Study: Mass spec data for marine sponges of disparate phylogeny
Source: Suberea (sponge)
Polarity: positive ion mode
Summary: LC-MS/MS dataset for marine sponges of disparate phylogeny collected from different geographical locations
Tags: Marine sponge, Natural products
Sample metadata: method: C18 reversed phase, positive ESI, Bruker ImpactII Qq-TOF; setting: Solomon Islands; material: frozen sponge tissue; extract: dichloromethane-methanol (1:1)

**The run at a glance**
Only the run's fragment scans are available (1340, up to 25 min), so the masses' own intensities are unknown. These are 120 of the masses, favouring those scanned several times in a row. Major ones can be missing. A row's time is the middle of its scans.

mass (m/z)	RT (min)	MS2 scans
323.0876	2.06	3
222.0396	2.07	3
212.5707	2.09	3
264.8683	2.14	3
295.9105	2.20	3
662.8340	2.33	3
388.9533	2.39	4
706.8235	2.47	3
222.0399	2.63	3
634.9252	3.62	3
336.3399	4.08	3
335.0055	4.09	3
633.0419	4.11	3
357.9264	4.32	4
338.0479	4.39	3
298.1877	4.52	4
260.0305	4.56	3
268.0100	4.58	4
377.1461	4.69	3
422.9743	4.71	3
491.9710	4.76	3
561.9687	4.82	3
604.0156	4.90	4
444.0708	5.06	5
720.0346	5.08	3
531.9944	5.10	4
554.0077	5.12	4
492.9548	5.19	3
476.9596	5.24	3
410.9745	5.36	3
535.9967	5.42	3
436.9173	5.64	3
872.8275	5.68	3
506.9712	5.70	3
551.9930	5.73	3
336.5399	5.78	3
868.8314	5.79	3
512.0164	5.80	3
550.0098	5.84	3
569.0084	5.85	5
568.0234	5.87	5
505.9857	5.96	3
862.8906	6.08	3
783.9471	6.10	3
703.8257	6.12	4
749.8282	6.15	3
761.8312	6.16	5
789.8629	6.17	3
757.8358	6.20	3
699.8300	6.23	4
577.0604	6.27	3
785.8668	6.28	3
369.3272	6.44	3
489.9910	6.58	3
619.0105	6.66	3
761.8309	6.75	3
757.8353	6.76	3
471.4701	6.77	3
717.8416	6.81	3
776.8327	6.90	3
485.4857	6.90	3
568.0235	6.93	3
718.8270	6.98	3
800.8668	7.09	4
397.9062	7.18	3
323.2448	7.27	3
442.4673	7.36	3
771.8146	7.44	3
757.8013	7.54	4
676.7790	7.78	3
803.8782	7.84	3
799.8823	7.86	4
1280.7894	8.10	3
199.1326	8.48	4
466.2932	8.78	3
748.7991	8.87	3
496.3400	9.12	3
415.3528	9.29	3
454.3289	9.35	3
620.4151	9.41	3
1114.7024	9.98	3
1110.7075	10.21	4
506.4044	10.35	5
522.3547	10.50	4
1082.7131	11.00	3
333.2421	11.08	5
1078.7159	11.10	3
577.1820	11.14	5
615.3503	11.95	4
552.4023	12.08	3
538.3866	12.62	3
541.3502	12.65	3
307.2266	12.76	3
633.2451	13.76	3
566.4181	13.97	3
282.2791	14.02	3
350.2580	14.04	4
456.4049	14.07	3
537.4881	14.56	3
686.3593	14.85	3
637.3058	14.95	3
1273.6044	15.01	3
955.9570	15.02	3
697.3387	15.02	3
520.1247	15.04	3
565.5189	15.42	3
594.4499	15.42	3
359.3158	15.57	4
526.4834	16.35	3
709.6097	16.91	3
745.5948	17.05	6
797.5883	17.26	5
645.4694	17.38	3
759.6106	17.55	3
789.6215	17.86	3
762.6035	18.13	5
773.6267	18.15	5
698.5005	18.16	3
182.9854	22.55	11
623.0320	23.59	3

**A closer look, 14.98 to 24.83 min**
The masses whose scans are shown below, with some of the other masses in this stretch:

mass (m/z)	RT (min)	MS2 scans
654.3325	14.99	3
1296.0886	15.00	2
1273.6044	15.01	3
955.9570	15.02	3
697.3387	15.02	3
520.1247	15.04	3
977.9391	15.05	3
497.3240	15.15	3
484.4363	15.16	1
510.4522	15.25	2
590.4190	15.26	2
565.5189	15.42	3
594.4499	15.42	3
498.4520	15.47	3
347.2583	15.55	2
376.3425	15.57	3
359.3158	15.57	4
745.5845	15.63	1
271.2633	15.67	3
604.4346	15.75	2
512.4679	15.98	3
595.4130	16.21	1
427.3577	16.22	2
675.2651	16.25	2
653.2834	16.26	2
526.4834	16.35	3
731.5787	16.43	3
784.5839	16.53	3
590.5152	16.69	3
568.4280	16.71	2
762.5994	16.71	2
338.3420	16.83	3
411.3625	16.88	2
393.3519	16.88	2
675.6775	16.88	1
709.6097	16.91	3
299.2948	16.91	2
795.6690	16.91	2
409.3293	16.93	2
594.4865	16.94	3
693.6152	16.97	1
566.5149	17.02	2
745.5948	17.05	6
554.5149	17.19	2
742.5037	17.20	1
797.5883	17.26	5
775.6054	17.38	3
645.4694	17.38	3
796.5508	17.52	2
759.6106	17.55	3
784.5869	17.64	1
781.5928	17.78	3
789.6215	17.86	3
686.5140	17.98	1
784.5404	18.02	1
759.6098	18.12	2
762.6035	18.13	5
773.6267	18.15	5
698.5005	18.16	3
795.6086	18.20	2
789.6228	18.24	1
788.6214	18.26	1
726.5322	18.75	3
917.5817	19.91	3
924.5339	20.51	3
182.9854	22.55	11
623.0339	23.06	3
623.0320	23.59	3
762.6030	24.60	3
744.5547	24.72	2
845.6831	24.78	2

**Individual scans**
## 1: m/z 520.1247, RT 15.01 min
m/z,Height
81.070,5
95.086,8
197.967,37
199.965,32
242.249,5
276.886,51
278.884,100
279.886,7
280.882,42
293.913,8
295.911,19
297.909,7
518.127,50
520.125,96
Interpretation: Low-mass fragments fit 95.086 C7H11+, 81.070 C6H9+.

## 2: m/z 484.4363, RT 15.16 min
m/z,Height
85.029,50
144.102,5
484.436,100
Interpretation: Ion formula C29H58NO4+; adduct and structure open. Estimated probability 1.00. Class: Fatty Acyls.
Peak assignments: 85.029 C4H5O2+ | 144.102 C7H14NO2+ | 484.436 precursor

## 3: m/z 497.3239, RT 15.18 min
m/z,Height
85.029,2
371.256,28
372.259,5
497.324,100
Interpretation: Ion formula C29H46NaO5+; adduct and structure open. This ion alone may not settle the call. Estimated probability 0.92.
Peak assignments: 85.029 C4H5O2+ | 497.324 precursor

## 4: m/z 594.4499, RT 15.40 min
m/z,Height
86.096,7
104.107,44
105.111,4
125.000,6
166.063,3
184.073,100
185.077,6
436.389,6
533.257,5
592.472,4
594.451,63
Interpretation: LPC 23:0, C31H64NO7P, [M+H]+; lysophosphatidylcholine by its class-specific fragments.
Peak assignments: 86.096 C5H12N+ | 104.107 C5H14NO+ | 125.000 C2H6O4P+ | 184.073 C5H15NO4P+ | 594.451 precursor

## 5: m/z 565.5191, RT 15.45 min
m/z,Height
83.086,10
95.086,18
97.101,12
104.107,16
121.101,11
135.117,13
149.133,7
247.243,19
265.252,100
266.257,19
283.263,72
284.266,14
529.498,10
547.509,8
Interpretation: Ion formula C36H69O4+; adduct and structure open. Estimated probability 1.00.
Peak assignments: 83.086 C6H11+ | 95.086 C7H11+ | 97.101 C7H13+ | 121.101 C9H13+ | 135.117 C10H15+ | 247.243 C18H31+ | 265.252 C18H33O+ | 283.263 C18H35O2+ | 529.498 C36H65O2+ loss of 2 H2O | 547.509 C36H67O3+ loss of H2O

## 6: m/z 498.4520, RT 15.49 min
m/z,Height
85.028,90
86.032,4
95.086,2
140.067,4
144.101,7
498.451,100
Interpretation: Ion formula C30H60NO4+; adduct and structure open. Estimated probability 0.99. Class: Fatty Acyls.
Peak assignments: 85.028 C4H5O2+ | 144.101 C7H14NO2+ | 498.451 precursor

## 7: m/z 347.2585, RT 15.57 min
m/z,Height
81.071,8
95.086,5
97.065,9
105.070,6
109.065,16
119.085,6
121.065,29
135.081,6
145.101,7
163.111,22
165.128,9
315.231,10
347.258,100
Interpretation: Ion formula C22H35O3+; adduct and structure open. Estimated probability 0.98.
Peak assignments: 81.071 C6H9+ | 95.086 C7H11+ | 97.065 C6H9O+ | 105.070 C8H9+ | 109.065 C7H9O+ | 119.085 C9H11+ | 121.065 C8H9O+ | 135.081 C9H11O+ | 145.101 C11H13+ | 163.111 C11H15O+ loss of C11H20O2 | 165.128 C11H17O+ loss of C11H18O2 | 315.231 C21H31O2+ loss of CH4O | 347.258 precursor

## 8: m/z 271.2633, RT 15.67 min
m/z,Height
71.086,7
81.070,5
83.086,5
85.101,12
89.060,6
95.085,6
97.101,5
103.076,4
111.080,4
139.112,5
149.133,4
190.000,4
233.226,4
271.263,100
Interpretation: Ion C17H35O2+, likely [M+H]+ of C17H34O2; structure open. Estimated probability 0.99. Class: Fatty Acyls.
Peak assignments: 71.086 C5H11+ | 81.070 C6H9+ | 83.086 C6H11+ loss of C11H24O2 | 85.101 C6H13+ loss of C11H22O2 | 95.085 C7H11+ | 97.101 C7H13+ loss of C10H22O2 | 103.076 C5H11O2+ loss of C12H24 | 111.080 C7H11O+ | 139.112 C9H15O+ | 149.133 C11H17+ | 271.263 precursor

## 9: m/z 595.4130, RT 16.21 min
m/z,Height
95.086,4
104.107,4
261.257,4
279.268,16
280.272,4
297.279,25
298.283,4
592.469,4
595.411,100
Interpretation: Ion C31H60N2NaO5S+, likely [M+Na]+ of C31H60N2O5S; structure open. This ion alone may not settle the call. Estimated probability 0.82.
Peak assignments: 95.086 C7H11+ | 104.107 C5H14NO+ | 261.257 C19H33+ | 279.268 C19H35O+ | 297.279 C19H37O2+ | 595.411 precursor

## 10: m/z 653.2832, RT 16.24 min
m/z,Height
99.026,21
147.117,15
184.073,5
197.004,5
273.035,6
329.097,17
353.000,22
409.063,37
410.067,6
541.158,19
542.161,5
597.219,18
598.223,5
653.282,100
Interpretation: Neutral losses: C4H8 to 597.219. Low-mass fragments fit 147.117 C11H15+.

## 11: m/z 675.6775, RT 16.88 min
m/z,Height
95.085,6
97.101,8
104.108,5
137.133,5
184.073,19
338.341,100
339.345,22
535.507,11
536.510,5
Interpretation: Ion formula C44H87N2O2+; adduct and structure open. This scan alone may not settle the call. Estimated probability 0.93.
Peak assignments: 95.085 C7H11+ | 97.101 C7H13+ | 104.108 C5H14NO+ | 137.133 C10H17+ | 338.341 C22H44NO+

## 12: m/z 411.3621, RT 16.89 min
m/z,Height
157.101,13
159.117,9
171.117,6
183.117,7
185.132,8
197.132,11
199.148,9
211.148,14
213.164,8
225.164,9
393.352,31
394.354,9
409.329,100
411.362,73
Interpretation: Ion formula C29H47O+; adduct and structure open.

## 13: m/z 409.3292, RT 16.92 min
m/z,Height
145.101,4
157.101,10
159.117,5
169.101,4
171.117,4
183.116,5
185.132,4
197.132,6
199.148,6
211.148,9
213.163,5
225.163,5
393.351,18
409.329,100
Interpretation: Low-mass fragments fit 171.117 C13H15+, 169.101 C13H13+, 159.117 C12H15+, 157.101 C12H13+, 145.101 C11H13+.

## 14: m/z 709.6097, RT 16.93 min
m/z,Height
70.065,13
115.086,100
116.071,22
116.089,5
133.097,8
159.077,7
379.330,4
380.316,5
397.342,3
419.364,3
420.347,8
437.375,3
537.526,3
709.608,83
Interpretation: Tentative composition C42H81N2O6+. Estimated probability 0.65.
Peak assignments: 70.065 C4H8N+ | 115.086 C5H11N2O+ | 116.071 C5H10NO2+ | 133.097 C5H13N2O2+ | 159.077 C6H11N2O3+ | 379.330 C23H43N2O2+ | 380.316 C23H42NO3+ | 420.347 C26H46NO3+ | 709.608 precursor
Structure candidates for C42H80N2O6 [M+H]+, most likely first: CCCCCCCCCCCCCCCC(CC(=O)NC(CCCN)C(=O)O)OC(=O)CC(O)CCCCCCCC1CC1CCCCCC (0.44) | something else (0.56)

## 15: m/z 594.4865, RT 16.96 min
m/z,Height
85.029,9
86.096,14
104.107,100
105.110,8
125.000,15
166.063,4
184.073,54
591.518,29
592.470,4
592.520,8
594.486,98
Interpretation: Ion C32H69NO6P+, likely [M+H]+ of C32H68NO6P; structure open. Estimated probability 0.95. Class: Glycerophospholipids.
Peak assignments: 85.029 C4H5O2+ | 86.096 C5H12N+ | 104.107 C5H14NO+ | 125.000 C2H6O4P+ | 166.063 C5H13NO3P+ | 184.073 C5H15NO4P+ | 594.486 precursor

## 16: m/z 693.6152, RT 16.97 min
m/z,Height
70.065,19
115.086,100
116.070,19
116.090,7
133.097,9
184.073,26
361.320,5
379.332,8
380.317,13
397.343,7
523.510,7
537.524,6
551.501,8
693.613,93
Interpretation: Ion C42H81N2O5+, likely [M+H]+ of C42H80N2O5; structure open. Estimated probability 0.94. Class: Carboxylic acids and derivatives.
Peak assignments: 70.065 C4H8N+ | 115.086 C5H11N2O+ | 116.070 C5H10NO2+ | 133.097 C5H13N2O2+ | 361.320 C23H41N2O+ | 379.332 C23H43N2O2+ | 380.317 C23H42NO3+ | 397.343 C23H45N2O3+ | 523.510 C34H67O3+ loss of C8H14N2O2 | 537.524 C35H69O3+ loss of C7H12N2O2 | 551.501 C35H67O4+ loss of C7H14N2O | 693.613 precursor
Structure candidates for C42H80N2O5 [M+H]+, most likely first: CCCCCCCCCCCCCCCC(CC(=O)NC(CCCN)C(=O)O)OC(=O)CCCCCCCCCC1CC1CCCCCC (0.24) | CCCCCCCCCC=CCCCCCCCC(=O)OC(CCCCCCCCC)CCCCCCCC(=O)NC(CCCN)C(=O)O (0.03) | CCCCCCCCC=CCCCCCCCCC(=O)OC(CCCCCCCCCCCCCCC)CC(=O)NC(CCCN)C(=O)O (in silico) (0.03) | something else (0.70)

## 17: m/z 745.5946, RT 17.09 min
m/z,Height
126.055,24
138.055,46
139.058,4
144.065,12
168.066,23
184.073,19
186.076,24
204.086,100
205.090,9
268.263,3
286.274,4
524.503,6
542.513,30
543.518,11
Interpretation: Ion C41H81N2O9+, likely [M+H]+ of C41H80N2O9; structure open. Estimated probability 0.93. Class: Organooxygen compounds.
Peak assignments: 126.055 C6H8NO2+ | 138.055 C7H8NO2+ | 144.065 C6H10NO3+ | 168.066 C8H10NO3+ | 186.076 C8H12NO4+ | 204.086 C8H14NO5+ | 286.274 C17H36NO2+ | 524.503 C33H66NO3+ | 542.513 C33H68NO4+
Structure candidates for C41H80N2O9 [M+H]+, most likely first: CCCCCCCCCCCCCCCC(=O)NC(COC1OC(CO)C(O)C(O)C1NC(C)=O)C(O)C(O)CCCCCCCCCCC(C)C (in silico) (0.22) | something else (0.78)

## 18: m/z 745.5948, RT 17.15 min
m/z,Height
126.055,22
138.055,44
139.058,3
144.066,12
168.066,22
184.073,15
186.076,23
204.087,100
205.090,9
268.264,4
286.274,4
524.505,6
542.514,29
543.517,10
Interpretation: Ion C41H81N2O9+, likely [M+H]+ of C41H80N2O9; structure open. Estimated probability 0.93. Class: Organooxygen compounds.
Peak assignments: 126.055 C6H8NO2+ | 138.055 C7H8NO2+ | 144.066 C6H10NO3+ | 168.066 C8H10NO3+ | 186.076 C8H12NO4+ | 204.087 C8H14NO5+ | 524.505 C33H66NO3+ | 542.514 C33H68NO4+
Structure candidates for C41H80N2O9 [M+H]+, most likely first: CCCCCCCCCCCCCCCC(=O)NC(COC1OC(CO)C(O)C(O)C1NC(C)=O)C(O)C(O)CCCCCCCCCCC(C)C (in silico) (0.22) | something else (0.78)

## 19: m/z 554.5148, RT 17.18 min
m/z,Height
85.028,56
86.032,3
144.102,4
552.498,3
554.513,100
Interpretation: Ion formula C34H68NO4+; adduct and structure open. Estimated probability 0.99. Class: Fatty Acyls.
Peak assignments: 85.028 C4H5O2+ | 144.102 C7H14NO2+ | 554.513 precursor

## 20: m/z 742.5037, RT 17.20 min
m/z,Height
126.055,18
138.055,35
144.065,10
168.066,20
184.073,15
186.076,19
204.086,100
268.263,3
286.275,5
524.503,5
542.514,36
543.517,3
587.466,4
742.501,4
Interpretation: Low-mass fragments fit 144.065 C6H10NO3+, 138.055 C7H8NO2+, 126.055 C6H8NO2+.

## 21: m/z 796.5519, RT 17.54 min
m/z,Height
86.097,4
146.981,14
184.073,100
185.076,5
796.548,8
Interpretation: Ion C44H79NO9P+, likely [M+H]+ of C44H78NO9P; structure open. Estimated probability 0.95. Class: Glycerophospholipids.
Peak assignments: 184.073 C5H15NO4P+ | 796.548 precursor

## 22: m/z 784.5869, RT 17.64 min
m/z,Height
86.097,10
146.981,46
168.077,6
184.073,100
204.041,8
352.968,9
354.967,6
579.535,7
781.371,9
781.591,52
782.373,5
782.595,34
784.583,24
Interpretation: Ion C44H83NO8P+, likely [M+H]+ of C44H82NO8P; structure open.

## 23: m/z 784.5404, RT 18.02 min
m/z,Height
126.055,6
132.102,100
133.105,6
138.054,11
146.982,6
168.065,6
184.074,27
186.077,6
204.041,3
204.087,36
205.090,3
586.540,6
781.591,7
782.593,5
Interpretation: Low-mass fragments fit 168.065 C8H10NO3+, 138.054 C7H8NO2+, 132.102 C6H14NO2+, 126.055 C6H8NO2+.

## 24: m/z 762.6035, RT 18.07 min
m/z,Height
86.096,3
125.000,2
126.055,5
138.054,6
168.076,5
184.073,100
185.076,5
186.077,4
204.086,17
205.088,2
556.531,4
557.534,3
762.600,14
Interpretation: [M+H]+ of PC 34:0, C42H84NO8P (rule-based lipid annotation).
Peak assignments: 126.055 C6H8NO2+ | 138.054 C7H8NO2+ | 184.073 C5H15NO4P+ | 204.086 C8H14NO5+ | 762.600 precursor

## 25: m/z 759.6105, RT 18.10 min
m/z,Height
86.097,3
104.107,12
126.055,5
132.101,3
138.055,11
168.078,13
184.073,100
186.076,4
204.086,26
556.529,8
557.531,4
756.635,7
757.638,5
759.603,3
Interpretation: Low-mass fragments fit 138.055 C7H8NO2+, 104.107 C5H14NO+.

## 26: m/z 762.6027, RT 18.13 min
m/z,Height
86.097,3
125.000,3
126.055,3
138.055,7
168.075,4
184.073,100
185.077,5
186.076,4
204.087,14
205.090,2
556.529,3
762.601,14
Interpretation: Fragments are those of a phosphatidylcholine. Mass fits PC 34:0, C42H84NO8P, as [M+H]+.
Peak assignments: 138.055 C7H8NO2+ | 184.073 C5H15NO4P+ | 204.087 C8H14NO5+ | 762.601 precursor

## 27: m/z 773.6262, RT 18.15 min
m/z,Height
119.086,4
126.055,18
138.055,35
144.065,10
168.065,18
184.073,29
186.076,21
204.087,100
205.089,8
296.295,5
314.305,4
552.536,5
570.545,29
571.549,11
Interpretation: Ion C43H85N2O9+, likely [M+H]+ of C43H84N2O9; structure open. Estimated probability 0.91. Class: Organooxygen compounds.
Peak assignments: 119.086 C9H11+ | 126.055 C6H8NO2+ | 138.055 C7H8NO2+ | 144.065 C6H10NO3+ | 168.065 C8H10NO3+ | 186.076 C8H12NO4+ | 204.087 C8H14NO5+ | 296.295 C19H38NO+ | 314.305 C19H40NO2+ | 552.536 C35H70NO3+ | 570.545 C35H72NO4+
Structure candidates for C43H84N2O9 [M+H]+, most likely first: CCCCCCCCCCCCCCCC(=O)NC(COC1OC(CO)C(O)C(O)C1NC(C)=O)C(O)C(O)CCCCCCCCCCCCC(C)C (in silico) (0.11) | something else (0.89)

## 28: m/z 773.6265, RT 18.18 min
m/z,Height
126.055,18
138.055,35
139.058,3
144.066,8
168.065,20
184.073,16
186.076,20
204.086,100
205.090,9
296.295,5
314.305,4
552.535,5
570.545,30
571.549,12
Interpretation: Ion C43H85N2O9+, likely [M+H]+ of C43H84N2O9; structure open. Estimated probability 0.91. Class: Organooxygen compounds.
Peak assignments: 126.055 C6H8NO2+ | 138.055 C7H8NO2+ | 144.066 C6H10NO3+ | 168.065 C8H10NO3+ | 186.076 C8H12NO4+ | 204.086 C8H14NO5+ | 296.295 C19H38NO+ | 314.305 C19H40NO2+ | 552.535 C35H70NO3+ | 570.545 C35H72NO4+
Structure candidates for C43H84N2O9 [M+H]+, most likely first: CCCCCCCCCCCCCCCC(=O)NC(COC1OC(CO)C(O)C(O)C1NC(C)=O)C(O)C(O)CCCCCCCCCCCCC(C)C (in silico) (0.11) | something else (0.89)

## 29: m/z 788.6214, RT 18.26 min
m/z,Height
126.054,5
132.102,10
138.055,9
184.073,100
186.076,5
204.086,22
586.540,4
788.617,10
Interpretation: Low-mass fragments fit 138.055 C7H8NO2+, 132.102 C6H14NO2+, 126.054 C6H8NO2+.

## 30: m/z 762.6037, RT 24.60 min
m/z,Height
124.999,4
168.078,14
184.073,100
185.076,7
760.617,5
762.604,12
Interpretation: Fragments are those of a phosphatidylcholine. Mass fits PC 34:0, C42H84NO8P, as [M+H]+.
Peak assignments: 168.078 C5H15NO3P+ | 184.073 C5H15NO4P+ | 762.604 precursor

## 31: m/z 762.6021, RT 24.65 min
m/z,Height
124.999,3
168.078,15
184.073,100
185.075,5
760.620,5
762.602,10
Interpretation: [M+H]+ of PC 34:0, C42H84NO8P (rule-based lipid annotation).
Peak assignments: 168.078 C5H15NO3P+ | 184.073 C5H15NO4P+ | 762.602 precursor

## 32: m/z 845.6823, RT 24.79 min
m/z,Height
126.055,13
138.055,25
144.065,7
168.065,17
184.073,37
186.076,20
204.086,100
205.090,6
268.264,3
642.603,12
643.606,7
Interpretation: Neutral losses: C8H13NO5 to 642.603. Low-mass fragments fit 168.065 C8H10NO3+, 144.065 C6H10NO3+, 138.055 C7H8NO2+, 126.055 C6H8NO2+.

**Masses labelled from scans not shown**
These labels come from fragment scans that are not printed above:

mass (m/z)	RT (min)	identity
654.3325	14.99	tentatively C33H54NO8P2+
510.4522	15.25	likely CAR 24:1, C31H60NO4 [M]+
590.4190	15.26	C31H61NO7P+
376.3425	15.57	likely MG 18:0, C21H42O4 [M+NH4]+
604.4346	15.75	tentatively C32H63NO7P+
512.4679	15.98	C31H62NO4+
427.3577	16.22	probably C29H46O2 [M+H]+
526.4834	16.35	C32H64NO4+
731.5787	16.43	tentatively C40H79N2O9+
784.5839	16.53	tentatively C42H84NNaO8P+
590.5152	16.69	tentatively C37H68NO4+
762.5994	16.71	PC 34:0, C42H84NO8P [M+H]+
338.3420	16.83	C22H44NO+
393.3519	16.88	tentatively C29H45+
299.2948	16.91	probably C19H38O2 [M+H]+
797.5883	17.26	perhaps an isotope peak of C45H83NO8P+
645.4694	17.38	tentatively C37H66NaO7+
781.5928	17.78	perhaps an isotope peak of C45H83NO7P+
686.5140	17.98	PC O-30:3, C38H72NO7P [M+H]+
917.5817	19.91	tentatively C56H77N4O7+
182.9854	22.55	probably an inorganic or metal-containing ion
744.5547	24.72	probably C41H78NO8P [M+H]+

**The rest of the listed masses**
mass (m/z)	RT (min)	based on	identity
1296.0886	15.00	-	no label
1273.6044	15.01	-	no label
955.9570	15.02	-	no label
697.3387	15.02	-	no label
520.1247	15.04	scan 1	no label
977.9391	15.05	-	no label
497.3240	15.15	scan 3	probably C29H46NaO5+
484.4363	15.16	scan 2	C29H58NO4+
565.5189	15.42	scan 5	C36H69O4+
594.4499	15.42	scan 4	LPC 23:0, C31H64NO7P [M+H]+
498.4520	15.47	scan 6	C30H60NO4+
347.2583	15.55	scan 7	C22H35O3+
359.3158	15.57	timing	probably [M+H]+ of the molecule that gives 376.3425 (likely MG 18:0)
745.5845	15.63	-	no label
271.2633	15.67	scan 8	probably C17H34O2 [M+H]+
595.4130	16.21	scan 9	probably C31H60N2O5S [M+Na]+
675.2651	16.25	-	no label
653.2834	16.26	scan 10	no label
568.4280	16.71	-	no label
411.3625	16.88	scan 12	probably C29H47O+
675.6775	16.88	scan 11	probably C44H87N2O2+
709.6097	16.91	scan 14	tentatively C42H81N2O6+
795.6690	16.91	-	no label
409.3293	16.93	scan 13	no label
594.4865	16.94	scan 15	probably C32H68NO6P [M+H]+
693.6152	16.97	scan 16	probably C42H80N2O5 [M+H]+
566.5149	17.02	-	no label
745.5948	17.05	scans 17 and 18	probably C41H80N2O9 [M+H]+
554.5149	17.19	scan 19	C34H68NO4+
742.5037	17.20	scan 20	no label
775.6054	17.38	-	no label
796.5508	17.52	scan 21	probably C44H78NO9P [M+H]+
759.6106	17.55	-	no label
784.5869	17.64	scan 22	probably C44H82NO8P [M+H]+
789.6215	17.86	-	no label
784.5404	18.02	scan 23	no label
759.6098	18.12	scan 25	no label
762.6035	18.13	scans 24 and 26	PC 34:0, C42H84NO8P [M+H]+
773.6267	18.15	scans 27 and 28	probably C43H84N2O9 [M+H]+
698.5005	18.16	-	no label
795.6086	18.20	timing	probably [M+Na]+ of the molecule that gives 773.6267 (C43H84N2O9)
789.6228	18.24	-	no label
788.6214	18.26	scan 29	no label
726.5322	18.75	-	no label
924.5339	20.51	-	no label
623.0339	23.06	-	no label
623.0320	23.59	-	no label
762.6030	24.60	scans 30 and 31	PC 34:0, C42H84NO8P [M+H]+
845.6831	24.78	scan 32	no label

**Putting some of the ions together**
- At 15.57 min, 2 masses probably come from one molecule, likely MG 18:0 (C21H42O4): 376.3425 [M+NH4]+ and 359.3158 [M+H]+.
- At 18.15 min, 2 masses probably come from one molecule, C43H84N2O9: 773.6267 [M+H]+ and 795.6086 [M+Na]+.